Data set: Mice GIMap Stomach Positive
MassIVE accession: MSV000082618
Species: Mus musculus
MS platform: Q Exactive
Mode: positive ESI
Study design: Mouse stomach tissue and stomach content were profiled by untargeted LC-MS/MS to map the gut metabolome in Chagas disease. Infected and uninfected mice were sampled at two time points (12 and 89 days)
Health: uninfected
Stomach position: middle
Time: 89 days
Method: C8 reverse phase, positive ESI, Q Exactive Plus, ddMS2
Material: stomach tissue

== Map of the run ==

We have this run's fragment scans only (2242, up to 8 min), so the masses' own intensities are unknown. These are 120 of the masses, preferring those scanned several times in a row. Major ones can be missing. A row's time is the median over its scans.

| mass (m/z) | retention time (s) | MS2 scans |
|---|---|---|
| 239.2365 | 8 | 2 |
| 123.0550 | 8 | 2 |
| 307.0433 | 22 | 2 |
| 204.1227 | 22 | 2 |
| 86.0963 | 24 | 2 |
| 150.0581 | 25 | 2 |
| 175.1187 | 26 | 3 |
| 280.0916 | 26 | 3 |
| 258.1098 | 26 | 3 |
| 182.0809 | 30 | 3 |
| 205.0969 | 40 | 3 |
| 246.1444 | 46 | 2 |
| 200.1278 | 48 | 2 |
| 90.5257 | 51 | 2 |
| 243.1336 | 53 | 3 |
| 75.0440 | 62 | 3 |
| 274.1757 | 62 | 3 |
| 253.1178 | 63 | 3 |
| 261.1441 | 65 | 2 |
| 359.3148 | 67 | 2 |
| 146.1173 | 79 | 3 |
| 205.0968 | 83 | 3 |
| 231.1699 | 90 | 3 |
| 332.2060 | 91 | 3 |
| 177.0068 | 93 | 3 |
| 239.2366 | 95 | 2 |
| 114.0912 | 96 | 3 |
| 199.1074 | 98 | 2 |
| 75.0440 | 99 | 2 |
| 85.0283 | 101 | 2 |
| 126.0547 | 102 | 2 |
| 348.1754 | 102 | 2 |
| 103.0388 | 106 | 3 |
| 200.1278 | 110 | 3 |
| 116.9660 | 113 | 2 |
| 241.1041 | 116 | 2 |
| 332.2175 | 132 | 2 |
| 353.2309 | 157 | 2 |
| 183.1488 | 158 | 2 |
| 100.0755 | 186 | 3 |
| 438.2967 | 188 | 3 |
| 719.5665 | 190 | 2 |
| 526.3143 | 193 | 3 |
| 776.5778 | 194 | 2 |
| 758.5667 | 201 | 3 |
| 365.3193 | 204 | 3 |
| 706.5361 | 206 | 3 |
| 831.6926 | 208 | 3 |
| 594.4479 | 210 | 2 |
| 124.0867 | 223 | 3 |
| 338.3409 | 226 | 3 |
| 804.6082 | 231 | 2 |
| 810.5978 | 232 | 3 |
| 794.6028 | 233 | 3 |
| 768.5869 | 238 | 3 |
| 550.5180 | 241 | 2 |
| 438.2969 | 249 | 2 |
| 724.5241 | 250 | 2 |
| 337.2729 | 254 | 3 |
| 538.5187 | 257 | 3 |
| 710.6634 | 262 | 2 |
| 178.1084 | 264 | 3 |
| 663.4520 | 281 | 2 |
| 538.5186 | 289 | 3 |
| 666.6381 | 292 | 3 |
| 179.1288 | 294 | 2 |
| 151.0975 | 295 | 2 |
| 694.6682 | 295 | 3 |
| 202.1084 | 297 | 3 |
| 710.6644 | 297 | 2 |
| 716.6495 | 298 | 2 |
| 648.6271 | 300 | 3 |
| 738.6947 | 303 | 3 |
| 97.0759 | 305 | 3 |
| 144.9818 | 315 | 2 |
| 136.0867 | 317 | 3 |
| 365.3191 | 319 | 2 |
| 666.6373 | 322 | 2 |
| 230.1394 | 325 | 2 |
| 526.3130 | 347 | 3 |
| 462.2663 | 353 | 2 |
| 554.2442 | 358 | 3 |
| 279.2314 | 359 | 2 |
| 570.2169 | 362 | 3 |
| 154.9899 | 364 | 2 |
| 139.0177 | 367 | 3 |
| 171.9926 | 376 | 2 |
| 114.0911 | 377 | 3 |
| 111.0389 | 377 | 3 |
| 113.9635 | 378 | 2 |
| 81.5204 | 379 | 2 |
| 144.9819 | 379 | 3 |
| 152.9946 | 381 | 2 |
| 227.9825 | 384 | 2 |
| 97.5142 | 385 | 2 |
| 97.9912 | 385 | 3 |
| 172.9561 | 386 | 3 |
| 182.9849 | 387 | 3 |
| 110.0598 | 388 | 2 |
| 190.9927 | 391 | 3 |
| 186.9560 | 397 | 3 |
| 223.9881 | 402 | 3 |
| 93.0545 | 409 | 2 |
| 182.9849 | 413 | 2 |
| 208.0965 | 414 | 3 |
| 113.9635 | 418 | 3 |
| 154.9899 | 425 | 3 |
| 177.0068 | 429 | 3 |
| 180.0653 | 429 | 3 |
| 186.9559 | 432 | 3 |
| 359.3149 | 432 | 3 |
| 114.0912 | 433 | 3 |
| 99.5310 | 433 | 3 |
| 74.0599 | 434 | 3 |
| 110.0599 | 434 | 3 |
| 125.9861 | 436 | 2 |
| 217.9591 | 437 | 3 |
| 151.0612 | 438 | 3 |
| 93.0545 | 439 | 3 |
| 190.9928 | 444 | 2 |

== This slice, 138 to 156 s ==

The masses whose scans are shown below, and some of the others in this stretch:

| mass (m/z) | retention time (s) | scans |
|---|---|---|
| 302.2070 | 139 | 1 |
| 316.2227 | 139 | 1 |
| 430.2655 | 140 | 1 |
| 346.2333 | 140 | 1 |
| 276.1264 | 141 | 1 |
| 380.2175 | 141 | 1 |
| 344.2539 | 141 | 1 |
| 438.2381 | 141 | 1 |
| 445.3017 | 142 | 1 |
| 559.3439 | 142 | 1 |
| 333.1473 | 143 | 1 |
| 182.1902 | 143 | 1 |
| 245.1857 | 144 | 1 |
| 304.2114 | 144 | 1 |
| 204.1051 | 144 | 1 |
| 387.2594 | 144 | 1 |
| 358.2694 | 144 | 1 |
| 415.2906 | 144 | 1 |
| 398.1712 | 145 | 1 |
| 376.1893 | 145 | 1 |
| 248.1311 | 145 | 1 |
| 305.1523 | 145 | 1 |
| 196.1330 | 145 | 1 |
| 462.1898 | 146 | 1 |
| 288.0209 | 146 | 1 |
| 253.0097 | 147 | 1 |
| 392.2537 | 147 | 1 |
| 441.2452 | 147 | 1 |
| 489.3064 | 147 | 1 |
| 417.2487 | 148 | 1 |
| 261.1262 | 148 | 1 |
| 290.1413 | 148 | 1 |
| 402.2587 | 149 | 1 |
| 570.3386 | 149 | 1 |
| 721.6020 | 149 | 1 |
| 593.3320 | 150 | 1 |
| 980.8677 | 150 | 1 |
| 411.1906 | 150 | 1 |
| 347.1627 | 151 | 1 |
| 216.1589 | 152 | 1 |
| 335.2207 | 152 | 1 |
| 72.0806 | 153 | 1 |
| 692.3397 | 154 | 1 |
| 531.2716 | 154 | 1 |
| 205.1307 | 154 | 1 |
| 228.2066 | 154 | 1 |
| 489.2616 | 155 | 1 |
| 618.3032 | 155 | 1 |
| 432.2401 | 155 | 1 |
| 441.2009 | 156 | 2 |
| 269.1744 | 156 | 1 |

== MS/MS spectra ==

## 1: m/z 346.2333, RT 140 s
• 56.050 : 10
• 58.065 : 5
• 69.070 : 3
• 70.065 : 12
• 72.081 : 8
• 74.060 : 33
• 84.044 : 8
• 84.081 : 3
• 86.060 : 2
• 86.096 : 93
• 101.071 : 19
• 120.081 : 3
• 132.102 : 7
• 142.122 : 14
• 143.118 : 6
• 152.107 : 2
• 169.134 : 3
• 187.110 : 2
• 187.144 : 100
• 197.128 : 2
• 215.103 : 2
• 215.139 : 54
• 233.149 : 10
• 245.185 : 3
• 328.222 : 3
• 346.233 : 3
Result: Likely formula C16H31N3O5 ([M+H]+, ion C16H32N3O5+). Likely class: Polypeptides.
Structure candidates for C16H31N3O5 [M+H]+, most likely first: Thr-Ile-Ile, CCC(C)C(NC(=O)C(NC(=O)C(N)C(C)O)C(C)CC)C(=O)O, p=0.13; Thr-Ile-Leu, CCC(C)C(NC(=O)C(N)C(C)O)C(=O)NC(CC(C)C)C(=O)O, p=0.07; Thr-Leu-Ile, CCC(C)C(NC(=O)C(CC(C)C)NC(=O)C(N)C(C)O)C(=O)O, p=0.05; not listed, p=0.75
Peak formulas, by exact mass: 346.233 precursor; 233.149 C10H21N2O4+; 215.139 C10H19N2O3+; 187.144 C9H19N2O2+; 143.118 C7H15N2O+; 142.122 C8H16NO+; 132.102 C6H14NO2+; 101.071 C4H9N2O+; 86.096 C5H12N+; 84.044 C4H6NO+; 74.060 C3H8NO+; 72.081 C4H10N+; 70.065 C4H8N+; 58.065 C3H8N+; 56.050 C3H6N+

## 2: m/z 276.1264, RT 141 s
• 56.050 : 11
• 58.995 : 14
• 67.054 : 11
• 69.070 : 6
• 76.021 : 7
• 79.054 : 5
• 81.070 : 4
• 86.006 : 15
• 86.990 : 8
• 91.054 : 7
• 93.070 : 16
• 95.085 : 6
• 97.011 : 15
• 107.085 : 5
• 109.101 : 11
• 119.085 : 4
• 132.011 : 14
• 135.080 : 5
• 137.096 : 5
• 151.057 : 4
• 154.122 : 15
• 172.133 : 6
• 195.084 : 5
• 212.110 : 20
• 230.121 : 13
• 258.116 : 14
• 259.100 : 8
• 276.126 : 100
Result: Tentatively 2-(7-carboxyheptyl)-1,3-thiazolidine-4-carboxylic acid, O=C(O)CCCCCCCC1NC(C(=O)O)CS1 (C12H21NO4S, [M+H]+). Likely class: Carboxylic acids and derivatives.
Structure candidates for C12H21NO4S [M+H]+, most likely first: 2-(7-carboxyheptyl)-1,3-thiazolidine-4-carboxylic acid, O=C(O)CCCCCCCC1NC(C(=O)O)CS1, p=0.68; not listed, p=0.32
Peak formulas, by exact mass: 276.126 precursor; 259.100 C12H19O4S+ loss of NH3; 258.116 C12H20NO3S+ loss of H2O; 230.121 C11H20NO2S+ loss of CH2O2; 212.110 C11H18NOS+ loss of CH2O2 + H2O; 195.084 C11H15OS+; 172.133 C9H18NO2+; 154.122 C9H16NO+; 151.057 C9H11S+; 137.096 C9H13O+; 135.080 C9H11O+; 132.011 C4H6NO2S+; 119.085 C9H11+; 109.101 C8H13+; 107.085 C8H11+; 97.011 C5H5S+; 95.085 C7H11+; 93.070 C7H9+; 91.054 C7H7+; 86.990 C3H3OS+; 86.006 C3H4NS+; 81.070 C6H9+; 79.054 C6H7+; 76.021 C2H6NS+; 69.070 C5H9+; 67.054 C5H7+; 58.995 C2H3S+; 56.050 C3H6N+

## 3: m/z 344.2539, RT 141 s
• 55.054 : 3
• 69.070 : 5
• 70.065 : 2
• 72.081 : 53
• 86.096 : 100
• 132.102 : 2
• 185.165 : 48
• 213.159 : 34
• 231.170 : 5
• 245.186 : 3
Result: Likely formula C17H33N3O4 ([M+H]+, ion C17H34N3O4+). Likely class: Polypeptides.
Structure candidates for C17H33N3O4 [M+H]+, most likely first: Val-Ile-Ile, CCC(C)C(NC(=O)C(NC(=O)C(N)C(C)C)C(C)CC)C(=O)O, p=0.06; Val-Ile-Leu, CCC(C)C(NC(=O)C(N)C(C)C)C(=O)NC(CC(C)C)C(=O)O, p=0.04; Val-Leu-Ile, CCC(C)C(NC(=O)C(CC(C)C)NC(=O)C(N)C(C)C)C(=O)O, p=0.03; not listed, p=0.87
Peak formulas, by exact mass: 231.170 C11H23N2O3+; 213.159 C11H21N2O2+; 185.165 C10H21N2O+; 86.096 C5H12N+; 72.081 C4H10N+; 69.070 C5H9+

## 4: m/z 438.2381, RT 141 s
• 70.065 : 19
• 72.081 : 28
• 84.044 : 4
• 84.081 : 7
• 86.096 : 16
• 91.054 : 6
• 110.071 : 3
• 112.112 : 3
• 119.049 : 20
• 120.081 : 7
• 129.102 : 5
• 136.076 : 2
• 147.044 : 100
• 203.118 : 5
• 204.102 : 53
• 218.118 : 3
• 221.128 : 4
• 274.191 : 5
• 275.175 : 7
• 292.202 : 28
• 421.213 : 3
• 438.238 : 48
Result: Tentatively Dicoumaroyl Spermidine, O=C(C=Cc1ccc(O)cc1)NCCCCNCCCNC(=O)C=Cc1ccc(O)cc1 (C25H31N3O4, [M+H]+).
Structure candidates for C25H31N3O4 [M+H]+, most likely first: Dicoumaroyl Spermidine, O=C(C=Cc1ccc(O)cc1)NCCCCNCCCNC(=O)C=Cc1ccc(O)cc1, p=0.52; O=C1CC(c2ccc(O)cc2)NCCCN(C(=O)C=Cc2ccc(O)cc2)CCCCN1, p=0.09; O=C1CC(c2ccc(O)cc2)NCCCCN(C(=O)C=Cc2ccc(O)cc2)CCCN1 (in silico), p=0.03; not listed, p=0.36
Peak formulas, by exact mass: 438.238 precursor; 292.202 C16H26N3O2+; 275.175 C16H23N2O2+; 274.191 C16H24N3O+; 204.102 C12H14NO2+; 203.118 C12H15N2O+; 147.044 C9H7O2+; 129.102 C6H13N2O+; 120.081 C8H10N+; 119.049 C8H7O+; 91.054 C7H7+; 86.096 C5H12N+; 84.081 C5H10N+; 72.081 C4H10N+; 70.065 C4H8N+

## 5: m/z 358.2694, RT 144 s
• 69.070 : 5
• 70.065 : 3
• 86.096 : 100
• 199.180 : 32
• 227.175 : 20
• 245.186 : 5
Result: Likely formula C18H35N3O4 ([M+H]+, ion C18H36N3O4+).
Structure candidates for C18H35N3O4 [M+H]+, most likely first: Leu-leu-leu, CC(C)CC(N)C(=O)NC(CC(C)C)C(=O)NC(CC(C)C)C(=O)O, p=0.15; Ile-Ile-Ile, CCC(C)C(N)C(=O)NC(C(=O)NC(C(=O)O)C(C)CC)C(C)CC, p=0.04; not listed, p=0.81
Peak formulas, by exact mass: 245.186 C12H25N2O3+; 227.175 C12H23N2O2+; 199.180 C11H23N2O+; 86.096 C5H12N+; 69.070 C5H9+

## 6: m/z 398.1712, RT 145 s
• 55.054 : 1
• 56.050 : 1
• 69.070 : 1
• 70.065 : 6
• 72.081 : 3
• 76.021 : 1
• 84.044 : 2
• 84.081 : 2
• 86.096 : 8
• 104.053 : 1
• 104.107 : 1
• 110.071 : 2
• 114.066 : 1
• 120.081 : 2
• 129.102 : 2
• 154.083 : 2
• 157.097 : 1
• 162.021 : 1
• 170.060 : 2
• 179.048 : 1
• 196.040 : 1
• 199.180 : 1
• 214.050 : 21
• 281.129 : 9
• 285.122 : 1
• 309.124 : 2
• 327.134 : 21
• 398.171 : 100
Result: Best ion formula, uncertain: C16H29N3NaO5S+.
Peak formulas, by exact mass: 398.171 precursor; 327.134 C13H24N2NaO4S+ loss of C3H5NO; 309.124 C13H22N2NaO3S+ loss of C3H7NO2; 281.129 C12H22N2NaO2S+; 154.083 C6H13NNaO2+; 129.102 C6H13N2O+; 120.081 C8H10N+; 110.071 C5H8N3+; 86.096 C5H12N+; 84.081 C5H10N+; 84.044 C4H6NO+; 72.081 C4H10N+; 70.065 C4H8N+

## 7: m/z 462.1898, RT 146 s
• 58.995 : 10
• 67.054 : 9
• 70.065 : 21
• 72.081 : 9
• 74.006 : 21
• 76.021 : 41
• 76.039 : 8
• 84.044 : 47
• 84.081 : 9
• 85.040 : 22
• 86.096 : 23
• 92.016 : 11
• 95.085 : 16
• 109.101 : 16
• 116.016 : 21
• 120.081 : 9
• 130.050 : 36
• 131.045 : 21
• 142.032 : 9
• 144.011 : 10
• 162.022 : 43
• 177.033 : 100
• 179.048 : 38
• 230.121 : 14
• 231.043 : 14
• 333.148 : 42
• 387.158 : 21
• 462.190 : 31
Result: Likely formula C19H31N3O8S ([M+H]+, ion C19H32N3O8S+). Likely class: Carboxylic acids and derivatives.
Structure candidates for C19H31N3O8S [M+H]+, most likely first: CCCCCC1OC(=O)CC1SCC(NC(=O)CCC(N)C(=O)O)C(=O)NCC(=O)O (in silico), p=0.08; CCCCC=CC(CC(=O)O)SCC(NC(=O)CCC(N)C(=O)O)C(=O)NCC(=O)O (in silico), p=0.03; not listed, p=0.89
Peak formulas, by exact mass: 462.190 precursor; 387.158 C17H27N2O6S+ loss of C2H5NO2; 333.148 C14H25N2O5S+; 230.121 C11H20NO2S+; 162.022 C5H8NO3S+; 144.011 C5H6NO2S+; 142.032 C6H8NOS+; 131.045 C4H7N2O3+; 130.050 C5H8NO3+; 120.081 C8H10N+; 116.016 C4H6NOS+; 109.101 C8H13+; 95.085 C7H11+; 92.016 C2H6NOS+; 86.096 C5H12N+; 85.040 C3H5N2O+; 84.081 C5H10N+; 84.044 C4H6NO+; 76.039 C2H6NO2+; 76.021 C2H6NS+; 74.006 C2H4NS+; 72.081 C4H10N+; 70.065 C4H8N+; 67.054 C5H7+; 58.995 C2H3S+

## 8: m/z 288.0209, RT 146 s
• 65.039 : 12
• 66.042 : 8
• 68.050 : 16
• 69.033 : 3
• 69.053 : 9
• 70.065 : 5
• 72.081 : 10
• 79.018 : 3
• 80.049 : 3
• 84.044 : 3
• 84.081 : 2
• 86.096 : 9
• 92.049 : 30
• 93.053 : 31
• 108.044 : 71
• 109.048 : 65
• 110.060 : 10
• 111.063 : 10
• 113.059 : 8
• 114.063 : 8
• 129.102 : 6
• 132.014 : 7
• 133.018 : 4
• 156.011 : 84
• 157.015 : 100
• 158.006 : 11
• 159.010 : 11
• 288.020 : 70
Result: Tentatively Cc1onc(NS(=O)(=O)c2ccc(N)cc2)c1Cl (C10H10ClN3O3S, [M+H]+). A better scan would help confirm this.
Structure candidates for C10H10ClN3O3S [M+H]+, most likely first: Cc1onc(NS(=O)(=O)c2ccc(N)cc2)c1Cl, p=0.51; not listed, p=0.49
Peak formulas, by exact mass: 288.020 precursor; 159.010 C6H7O3S+; 156.011 C6H6NO2S+; 113.059 C6H9O2+; 110.060 C6H8NO+; 108.044 C6H6NO+; 92.049 C6H6N+; 70.065 C4H8N+; 68.050 C4H6N+; 65.039 C5H5+

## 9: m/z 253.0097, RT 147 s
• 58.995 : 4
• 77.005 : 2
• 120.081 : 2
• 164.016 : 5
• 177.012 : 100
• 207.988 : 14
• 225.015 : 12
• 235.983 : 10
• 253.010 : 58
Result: Tentatively Oc1ccc2nc(C3=NC(O)CS3)sc2c1 (C10H8N2O2S2, [M+H]+). Likely class: Benzothiazoles.
Structure candidates for C10H8N2O2S2 [M+H]+, most likely first: Oc1ccc2nc(C3=NC(O)CS3)sc2c1, p=0.63; Oc1cccc2sc(C3=NC(O)CS3)nc12 (in silico), p=0.03; not listed, p=0.34
Peak formulas, by exact mass: 253.010 precursor; 235.983 C10H6NO2S2+ loss of NH3; 225.015 C9H9N2OS2+ loss of CO; 207.988 C9H6NOS2+ loss of CH3NO; 177.012 C8H5N2OS+ loss of C2H4OS; 164.016 C8H6NOS+ loss of C2H3NOS; 58.995 C2H3S+

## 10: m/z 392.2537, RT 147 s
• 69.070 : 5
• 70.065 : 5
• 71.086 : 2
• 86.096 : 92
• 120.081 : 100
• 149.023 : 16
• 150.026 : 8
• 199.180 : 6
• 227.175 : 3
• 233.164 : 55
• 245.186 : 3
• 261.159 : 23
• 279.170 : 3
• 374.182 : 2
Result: Likely formula C21H33N3O4 ([M+H]+, ion C21H34N3O4+). Likely class: Polypeptides.
Structure candidates for C21H33N3O4 [M+H]+, most likely first: Ile-Phe-Ile, CCC(C)C(N)C(=O)NC(Cc1ccccc1)C(=O)NC(C(=O)O)C(C)CC, p=0.09; Leu-Phe-Ile, CCC(C)C(NC(=O)C(Cc1ccccc1)NC(=O)C(N)CC(C)C)C(=O)O, p=0.07; Leu-Phe-Leu, CC(C)CC(N)C(=O)NC(Cc1ccccc1)C(=O)NC(CC(C)C)C(=O)O, p=0.05; Ile-Phe-Leu, CCC(C)C(N)C(=O)NC(Cc1ccccc1)C(=O)NC(CC(C)C)C(=O)O, p=0.03; not listed, p=0.76
Peak formulas, by exact mass: 261.159 C15H21N2O2+; 233.164 C14H21N2O+; 199.180 C11H23N2O+; 149.023 C8H5O3+; 120.081 C8H10N+; 86.096 C5H12N+; 70.065 C4H8N+; 69.070 C5H9+

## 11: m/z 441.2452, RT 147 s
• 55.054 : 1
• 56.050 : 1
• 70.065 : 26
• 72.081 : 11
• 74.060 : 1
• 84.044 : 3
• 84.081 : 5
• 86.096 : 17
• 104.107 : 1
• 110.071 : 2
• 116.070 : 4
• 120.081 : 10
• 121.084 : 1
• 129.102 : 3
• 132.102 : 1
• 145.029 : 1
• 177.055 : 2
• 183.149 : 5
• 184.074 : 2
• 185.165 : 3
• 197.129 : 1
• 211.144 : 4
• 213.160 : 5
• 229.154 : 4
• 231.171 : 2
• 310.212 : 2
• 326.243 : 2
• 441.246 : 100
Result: By mass alone: 129.102 C6H13N2O+, 120.081 C8H10N+, 116.070 C5H10NO2+, 110.071 C5H8N3+, 86.096 C5H12N+, 84.081 C5H10N+, 84.044 C4H6NO+, 72.081 C4H10N+, 70.065 C4H8N+, 56.050 C3H6N+, 55.054 C4H7+.

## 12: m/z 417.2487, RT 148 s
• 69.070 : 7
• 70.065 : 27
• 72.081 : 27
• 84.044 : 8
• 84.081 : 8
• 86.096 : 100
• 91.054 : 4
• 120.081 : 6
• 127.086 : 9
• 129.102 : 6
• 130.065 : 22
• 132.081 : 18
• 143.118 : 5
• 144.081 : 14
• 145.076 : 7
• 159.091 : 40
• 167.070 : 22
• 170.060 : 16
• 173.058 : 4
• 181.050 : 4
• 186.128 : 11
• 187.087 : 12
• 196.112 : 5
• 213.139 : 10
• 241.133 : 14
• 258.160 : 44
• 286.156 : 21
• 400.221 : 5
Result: [M+H]+ of C22H32N4O4; a weak lead is CCC(C)C(NC(=O)C(NC(=O)C(N)Cc1c[nH]c2ccccc12)C(C)C)C(=O)O or something close to it.
Structure candidates for C22H32N4O4 [M+H]+, most likely first: CCC(C)C(NC(=O)C(NC(=O)C(N)Cc1c[nH]c2ccccc12)C(C)C)C(=O)O, p=0.37; CC(C)CC(NC(=O)C(NC(=O)C(N)Cc1c[nH]c2ccccc12)C(C)C)C(=O)O, p=0.17; not listed, p=0.46
Peak formulas, by exact mass: 400.221 C22H30N3O4+ loss of NH3; 286.156 C18H22O3+•; 258.160 C15H20N3O+; 241.133 C15H17N2O+; 213.139 C14H17N2+; 196.112 C14H14N+; 187.087 C11H11N2O+; 186.128 C13H16N+; 181.050 C9H9O4+; 170.060 C11H8NO+; 167.070 C9H11O3+; 159.091 C10H11N2+; 145.076 C9H9N2+; 144.081 C10H10N+; 143.118 C7H15N2O+; 132.081 C9H10N+; 130.065 C9H8N+; 129.102 C6H13N2O+; 127.086 C6H11N2O+; 120.081 C8H10N+; 91.054 C7H7+; 86.096 C5H12N+; 84.081 C5H10N+; 84.044 C4H6NO+; 72.081 C4H10N+; 70.065 C4H8N+; 69.070 C5H9+

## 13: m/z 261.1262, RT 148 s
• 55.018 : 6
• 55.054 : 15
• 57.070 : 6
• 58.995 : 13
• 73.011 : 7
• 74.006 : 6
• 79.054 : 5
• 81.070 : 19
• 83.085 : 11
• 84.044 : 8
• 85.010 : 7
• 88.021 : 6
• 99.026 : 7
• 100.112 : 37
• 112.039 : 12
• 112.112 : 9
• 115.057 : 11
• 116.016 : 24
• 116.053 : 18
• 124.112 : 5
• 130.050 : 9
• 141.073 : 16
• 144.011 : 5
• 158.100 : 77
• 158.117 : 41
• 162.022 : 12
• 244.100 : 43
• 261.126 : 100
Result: [M+H]+ of C11H20N2O3S; a weak lead is 2-[(2-pentyl-1,3-thiazolidine-4-carbonyl)amino]acetic acid, CCCCCC1NC(C(=O)NCC(=O)O)CS1 or something close to it. Likely class: Carboxylic acids and derivatives.
Peak formulas, by exact mass: 261.126 precursor; 244.100 C11H18NO3S+ loss of NH3; 162.022 C5H8NO3S+ loss of C6H13N; 158.117 C8H16NO2+; 158.100 C8H16NS+; 144.011 C5H6NO2S+; 141.073 C8H13S+; 130.050 C5H8NO3+; 124.112 C8H14N+; 116.053 C5H10NS+; 116.016 C4H6NOS+; 115.057 C6H11S+; 112.112 C7H14N+; 112.039 C5H6NO2+; 100.112 C6H14N+; 99.026 C5H7S+; 88.021 C3H6NS+; 85.010 C4H5S+; 84.044 C4H6NO+; 83.085 C6H11+; 81.070 C6H9+; 79.054 C6H7+; 74.006 C2H4NS+; 73.011 C3H5S+; 58.995 C2H3S+; 57.070 C4H9+; 55.054 C4H7+; 55.018 C3H3O+

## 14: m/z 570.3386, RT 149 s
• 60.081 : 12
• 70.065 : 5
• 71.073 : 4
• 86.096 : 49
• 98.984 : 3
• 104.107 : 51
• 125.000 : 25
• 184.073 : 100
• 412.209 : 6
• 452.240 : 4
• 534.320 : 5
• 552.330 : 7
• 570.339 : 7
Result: Tentatively the lipid LPC 18:1;O3 (C26H52NO10P, [M+H]+). A better scan would help confirm this.
Peak formulas, by exact mass: 570.339 precursor; 552.330 C26H51NO9P+ loss of H2O; 452.240 C20H39NO8P+; 412.209 C17H35NO8P+; 184.073 C5H15NO4P+; 125.000 C2H6O4P+; 104.107 C5H14NO+; 86.096 C5H12N+; 70.065 C4H8N+; 60.081 C3H10N+

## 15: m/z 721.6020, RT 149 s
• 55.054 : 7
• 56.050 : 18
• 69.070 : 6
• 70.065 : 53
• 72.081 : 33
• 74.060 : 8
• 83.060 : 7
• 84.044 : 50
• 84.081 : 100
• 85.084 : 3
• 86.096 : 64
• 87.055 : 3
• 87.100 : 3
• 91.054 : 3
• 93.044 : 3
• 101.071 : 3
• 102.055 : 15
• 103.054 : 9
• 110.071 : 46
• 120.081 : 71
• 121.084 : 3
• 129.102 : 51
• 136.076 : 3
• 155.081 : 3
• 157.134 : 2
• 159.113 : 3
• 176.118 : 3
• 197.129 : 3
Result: By mass alone: 129.102 C6H13N2O+, 120.081 C8H10N+, 110.071 C5H8N3+, 103.054 C8H7+, 102.055 C4H8NO2+, 86.096 C5H12N+, 84.081 C5H10N+, 84.044 C4H6NO+, 83.060 C4H7N2+, 74.060 C3H8NO+, 72.081 C4H10N+, 70.065 C4H8N+, 69.070 C5H9+, 56.050 C3H6N+, 55.054 C4H7+.

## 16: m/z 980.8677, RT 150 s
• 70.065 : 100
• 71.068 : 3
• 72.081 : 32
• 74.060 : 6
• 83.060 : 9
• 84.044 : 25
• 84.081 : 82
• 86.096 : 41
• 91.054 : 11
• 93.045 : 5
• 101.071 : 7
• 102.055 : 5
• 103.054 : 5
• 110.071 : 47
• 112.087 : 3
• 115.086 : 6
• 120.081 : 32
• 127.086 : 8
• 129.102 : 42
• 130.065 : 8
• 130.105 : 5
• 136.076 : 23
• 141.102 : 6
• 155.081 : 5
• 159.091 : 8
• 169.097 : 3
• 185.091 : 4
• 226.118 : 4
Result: By mass alone: 159.091 C10H11N2+, 141.102 C7H13N2O+, 136.076 C8H10NO+, 130.065 C9H8N+, 129.102 C6H13N2O+, 127.086 C6H11N2O+, 120.081 C8H10N+, 115.086 C5H11N2O+, 110.071 C5H8N3+, 103.054 C8H7+, 102.055 C4H8NO2+, 101.071 C4H9N2O+, 91.054 C7H7+, 86.096 C5H12N+, 84.081 C5H10N+, 84.044 C4H6NO+, 83.060 C4H7N2+, 74.060 C3H8NO+, 72.081 C4H10N+, 70.065 C4H8N+.

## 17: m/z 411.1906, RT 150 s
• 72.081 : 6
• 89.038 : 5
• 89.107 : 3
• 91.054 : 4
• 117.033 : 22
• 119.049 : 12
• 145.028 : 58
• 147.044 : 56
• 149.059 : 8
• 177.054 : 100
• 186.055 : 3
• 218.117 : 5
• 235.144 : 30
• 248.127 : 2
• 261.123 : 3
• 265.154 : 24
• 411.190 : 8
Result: [M+H]+ of C23H26N2O5, probably COc1cc(C=CC(=O)NCCCCNC(=O)C=Cc2ccc(O)cc2)ccc1O.
Structure candidates for C23H26N2O5 [M+H]+, most likely first: COc1cc(C=CC(=O)NCCCCNC(=O)C=Cc2ccc(O)cc2)ccc1O, p=0.73; Coumaroyl feruloylputrescine, COc1cc(C=CC(=O)N(CCCCN)C(=O)C=Cc2ccc(O)cc2)ccc1O, p=0.04; not listed, p=0.23
Peak formulas, by exact mass: 411.190 precursor; 265.154 C14H21N2O3+; 235.144 C13H19N2O2+ (*NCCCCNC(=O)C=Cc1ccc(O)cc1); 218.117 C13H16NO2+ (*CCCCNC(=O)C=Cc1ccc(O)cc1); 177.054 C10H9O3+ feruloyl acylium; 149.059 C9H9O2+; 147.044 C9H7O2+ coumaroyl acylium; 145.028 C9H5O2+; 119.049 C8H7O+ (*C=Cc1ccc(O)cc1); 117.033 C8H5O+; 91.054 C7H7+ benzyl/tropylium; 89.038 C7H5+; 72.081 C4H10N+

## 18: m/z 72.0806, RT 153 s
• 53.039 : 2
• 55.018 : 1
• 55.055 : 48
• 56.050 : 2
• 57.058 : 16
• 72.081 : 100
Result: Composition C4H10N+; not identified further.
Peak formulas, by exact mass: 72.081 precursor; 55.055 C4H7+ loss of NH3

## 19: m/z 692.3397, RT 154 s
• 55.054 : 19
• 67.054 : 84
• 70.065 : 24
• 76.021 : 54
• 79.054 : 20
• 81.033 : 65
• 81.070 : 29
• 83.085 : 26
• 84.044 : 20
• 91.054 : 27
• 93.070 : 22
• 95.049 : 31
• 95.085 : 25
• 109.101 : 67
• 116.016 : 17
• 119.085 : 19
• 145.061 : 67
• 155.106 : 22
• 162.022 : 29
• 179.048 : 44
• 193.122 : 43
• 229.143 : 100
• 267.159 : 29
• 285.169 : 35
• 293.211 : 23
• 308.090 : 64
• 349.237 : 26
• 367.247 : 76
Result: By mass alone: 155.106 C9H15O2+, 145.061 C5H9N2O3+, 119.085 C9H11+, 109.101 C8H13+, 95.085 C7H11+, 95.049 C6H7O+, 93.070 C7H9+, 91.054 C7H7+, 84.044 C4H6NO+, 83.085 C6H11+, 81.070 C6H9+, 81.033 C5H5O+, 79.054 C6H7+, 70.065 C4H8N+, 67.054 C5H7+, 55.054 C4H7+.

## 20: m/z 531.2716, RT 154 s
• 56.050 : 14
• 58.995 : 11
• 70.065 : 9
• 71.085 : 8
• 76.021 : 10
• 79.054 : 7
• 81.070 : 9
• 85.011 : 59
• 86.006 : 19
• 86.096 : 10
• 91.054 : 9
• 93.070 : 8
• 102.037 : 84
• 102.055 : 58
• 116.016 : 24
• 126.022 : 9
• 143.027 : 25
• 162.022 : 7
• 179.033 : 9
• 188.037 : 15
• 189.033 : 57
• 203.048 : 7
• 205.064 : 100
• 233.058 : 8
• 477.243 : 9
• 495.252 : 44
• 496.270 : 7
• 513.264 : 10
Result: Best ion formula, uncertain: C25H43N2O8S+. This ion alone may not settle the call.
Peak formulas, by exact mass: 513.264 C25H41N2O7S+ loss of H2O; 495.252 C25H39N2O6S+ loss of 2 H2O; 477.243 C25H37N2O5S+ loss of 3 H2O; 188.037 C7H10NO3S+; 179.033 C9H7O4+; 162.022 C5H8NO3S+; 143.027 C5H7N2OS+; 126.022 C2H8NO3S+; 116.016 C4H6NOS+; 102.055 C4H8NO2+; 102.037 C4H8NS+; 93.070 C7H9+; 91.054 C7H7+; 86.096 C5H12N+; 86.006 C3H4NS+; 85.011 C4H5S+; 81.070 C6H9+; 79.054 C6H7+; 76.021 C2H6NS+; 71.085 C5H11+; 70.065 C4H8N+; 58.995 C2H3S+; 56.050 C3H6N+

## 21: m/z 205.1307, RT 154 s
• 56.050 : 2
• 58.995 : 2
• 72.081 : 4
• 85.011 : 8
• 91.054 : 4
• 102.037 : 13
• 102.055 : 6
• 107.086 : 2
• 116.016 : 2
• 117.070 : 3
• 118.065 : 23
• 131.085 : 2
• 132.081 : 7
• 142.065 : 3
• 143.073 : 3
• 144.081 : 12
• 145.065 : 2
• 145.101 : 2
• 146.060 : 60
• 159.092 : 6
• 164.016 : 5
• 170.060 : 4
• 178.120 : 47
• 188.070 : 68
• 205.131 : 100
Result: Best ion formula, uncertain: C10H18N2NaO+.

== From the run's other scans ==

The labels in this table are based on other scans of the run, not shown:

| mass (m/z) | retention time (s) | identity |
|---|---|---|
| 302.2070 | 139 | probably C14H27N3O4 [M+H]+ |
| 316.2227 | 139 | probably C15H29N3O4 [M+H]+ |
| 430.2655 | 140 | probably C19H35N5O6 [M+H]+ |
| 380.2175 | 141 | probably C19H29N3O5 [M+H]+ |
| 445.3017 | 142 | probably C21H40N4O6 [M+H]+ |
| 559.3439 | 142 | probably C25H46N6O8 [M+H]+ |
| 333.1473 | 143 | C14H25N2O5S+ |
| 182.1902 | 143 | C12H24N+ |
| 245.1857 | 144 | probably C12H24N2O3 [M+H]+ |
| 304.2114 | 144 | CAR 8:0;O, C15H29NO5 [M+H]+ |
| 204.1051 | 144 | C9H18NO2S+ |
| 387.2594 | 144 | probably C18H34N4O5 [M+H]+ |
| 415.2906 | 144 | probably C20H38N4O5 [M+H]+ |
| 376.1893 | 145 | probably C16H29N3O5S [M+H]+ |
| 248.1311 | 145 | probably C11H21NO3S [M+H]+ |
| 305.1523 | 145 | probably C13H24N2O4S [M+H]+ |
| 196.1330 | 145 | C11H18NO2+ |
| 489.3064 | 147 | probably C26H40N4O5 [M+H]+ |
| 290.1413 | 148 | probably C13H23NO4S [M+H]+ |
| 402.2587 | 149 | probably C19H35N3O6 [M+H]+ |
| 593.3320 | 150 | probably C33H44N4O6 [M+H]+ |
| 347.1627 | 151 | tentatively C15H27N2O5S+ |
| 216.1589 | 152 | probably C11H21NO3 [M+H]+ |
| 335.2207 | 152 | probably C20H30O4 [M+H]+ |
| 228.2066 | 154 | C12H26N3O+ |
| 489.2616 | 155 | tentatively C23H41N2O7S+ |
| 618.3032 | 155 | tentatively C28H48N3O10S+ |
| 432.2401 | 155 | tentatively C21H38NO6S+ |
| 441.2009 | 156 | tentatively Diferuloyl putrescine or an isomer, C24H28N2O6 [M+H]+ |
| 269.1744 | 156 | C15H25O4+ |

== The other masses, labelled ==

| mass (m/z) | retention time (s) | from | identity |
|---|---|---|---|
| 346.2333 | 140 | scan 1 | probably C16H31N3O5 [M+H]+ |
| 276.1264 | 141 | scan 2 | tentatively 2-(7-carboxyheptyl)-1,3-thiazolidine-4-carboxylic acid, C12H21NO4S [M+H]+ |
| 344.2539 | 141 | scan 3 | probably C17H33N3O4 [M+H]+ |
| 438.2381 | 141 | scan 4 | tentatively Dicoumaroyl Spermidine, C25H31N3O4 [M+H]+ |
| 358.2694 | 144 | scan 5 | probably C18H35N3O4 [M+H]+ |
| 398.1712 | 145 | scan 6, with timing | probably [M+Na]+ of the molecule that gives 376.1893 (C16H29N3O5S) |
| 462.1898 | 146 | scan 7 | probably C19H31N3O8S [M+H]+ |
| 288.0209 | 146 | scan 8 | tentatively Cc1onc(NS(=O)(=O)c2ccc(N)cc2)c1Cl, C10H10ClN3O3S [M+H]+, often an added standard |
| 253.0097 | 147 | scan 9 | tentatively Oc1ccc2nc(C3=NC(O)CS3)sc2c1, C10H8N2O2S2 [M+H]+ |
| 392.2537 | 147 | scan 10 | probably C21H33N3O4 [M+H]+ |
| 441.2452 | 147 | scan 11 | no label |
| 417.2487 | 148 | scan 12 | tentatively CCC(C)C(NC(=O)C(NC(=O)C(N)Cc1c[nH]c2ccccc12)C(C)C)C(=O)O or an isomer, C22H32N4O4 [M+H]+ |
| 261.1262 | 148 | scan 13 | tentatively 2-[(2-pentyl-1,3-thiazolidine-4-carbonyl)amino]acetic acid or an isomer, C11H20N2O3S [M+H]+ |
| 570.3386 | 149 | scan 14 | tentatively LPC 18:1;O3, C26H52NO10P [M+H]+ |
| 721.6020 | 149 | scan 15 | no label |
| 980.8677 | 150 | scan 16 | no label |
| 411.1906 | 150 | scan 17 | likely COc1cc(C=CC(=O)NCCCCNC(=O)C=Cc2ccc(O)cc2)ccc1O, C23H26N2O5 [M+H]+ |
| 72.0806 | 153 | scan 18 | C4H10N+ |
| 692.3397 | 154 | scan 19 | no label |
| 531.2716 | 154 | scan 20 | tentatively C25H43N2O8S+ |
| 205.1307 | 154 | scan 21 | tentatively C10H18N2NaO+ |

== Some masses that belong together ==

- At 145 s, 2 masses probably come from one molecule, C16H29N3O5S: 376.1893 [M+H]+ and 398.1712 [M+Na]+.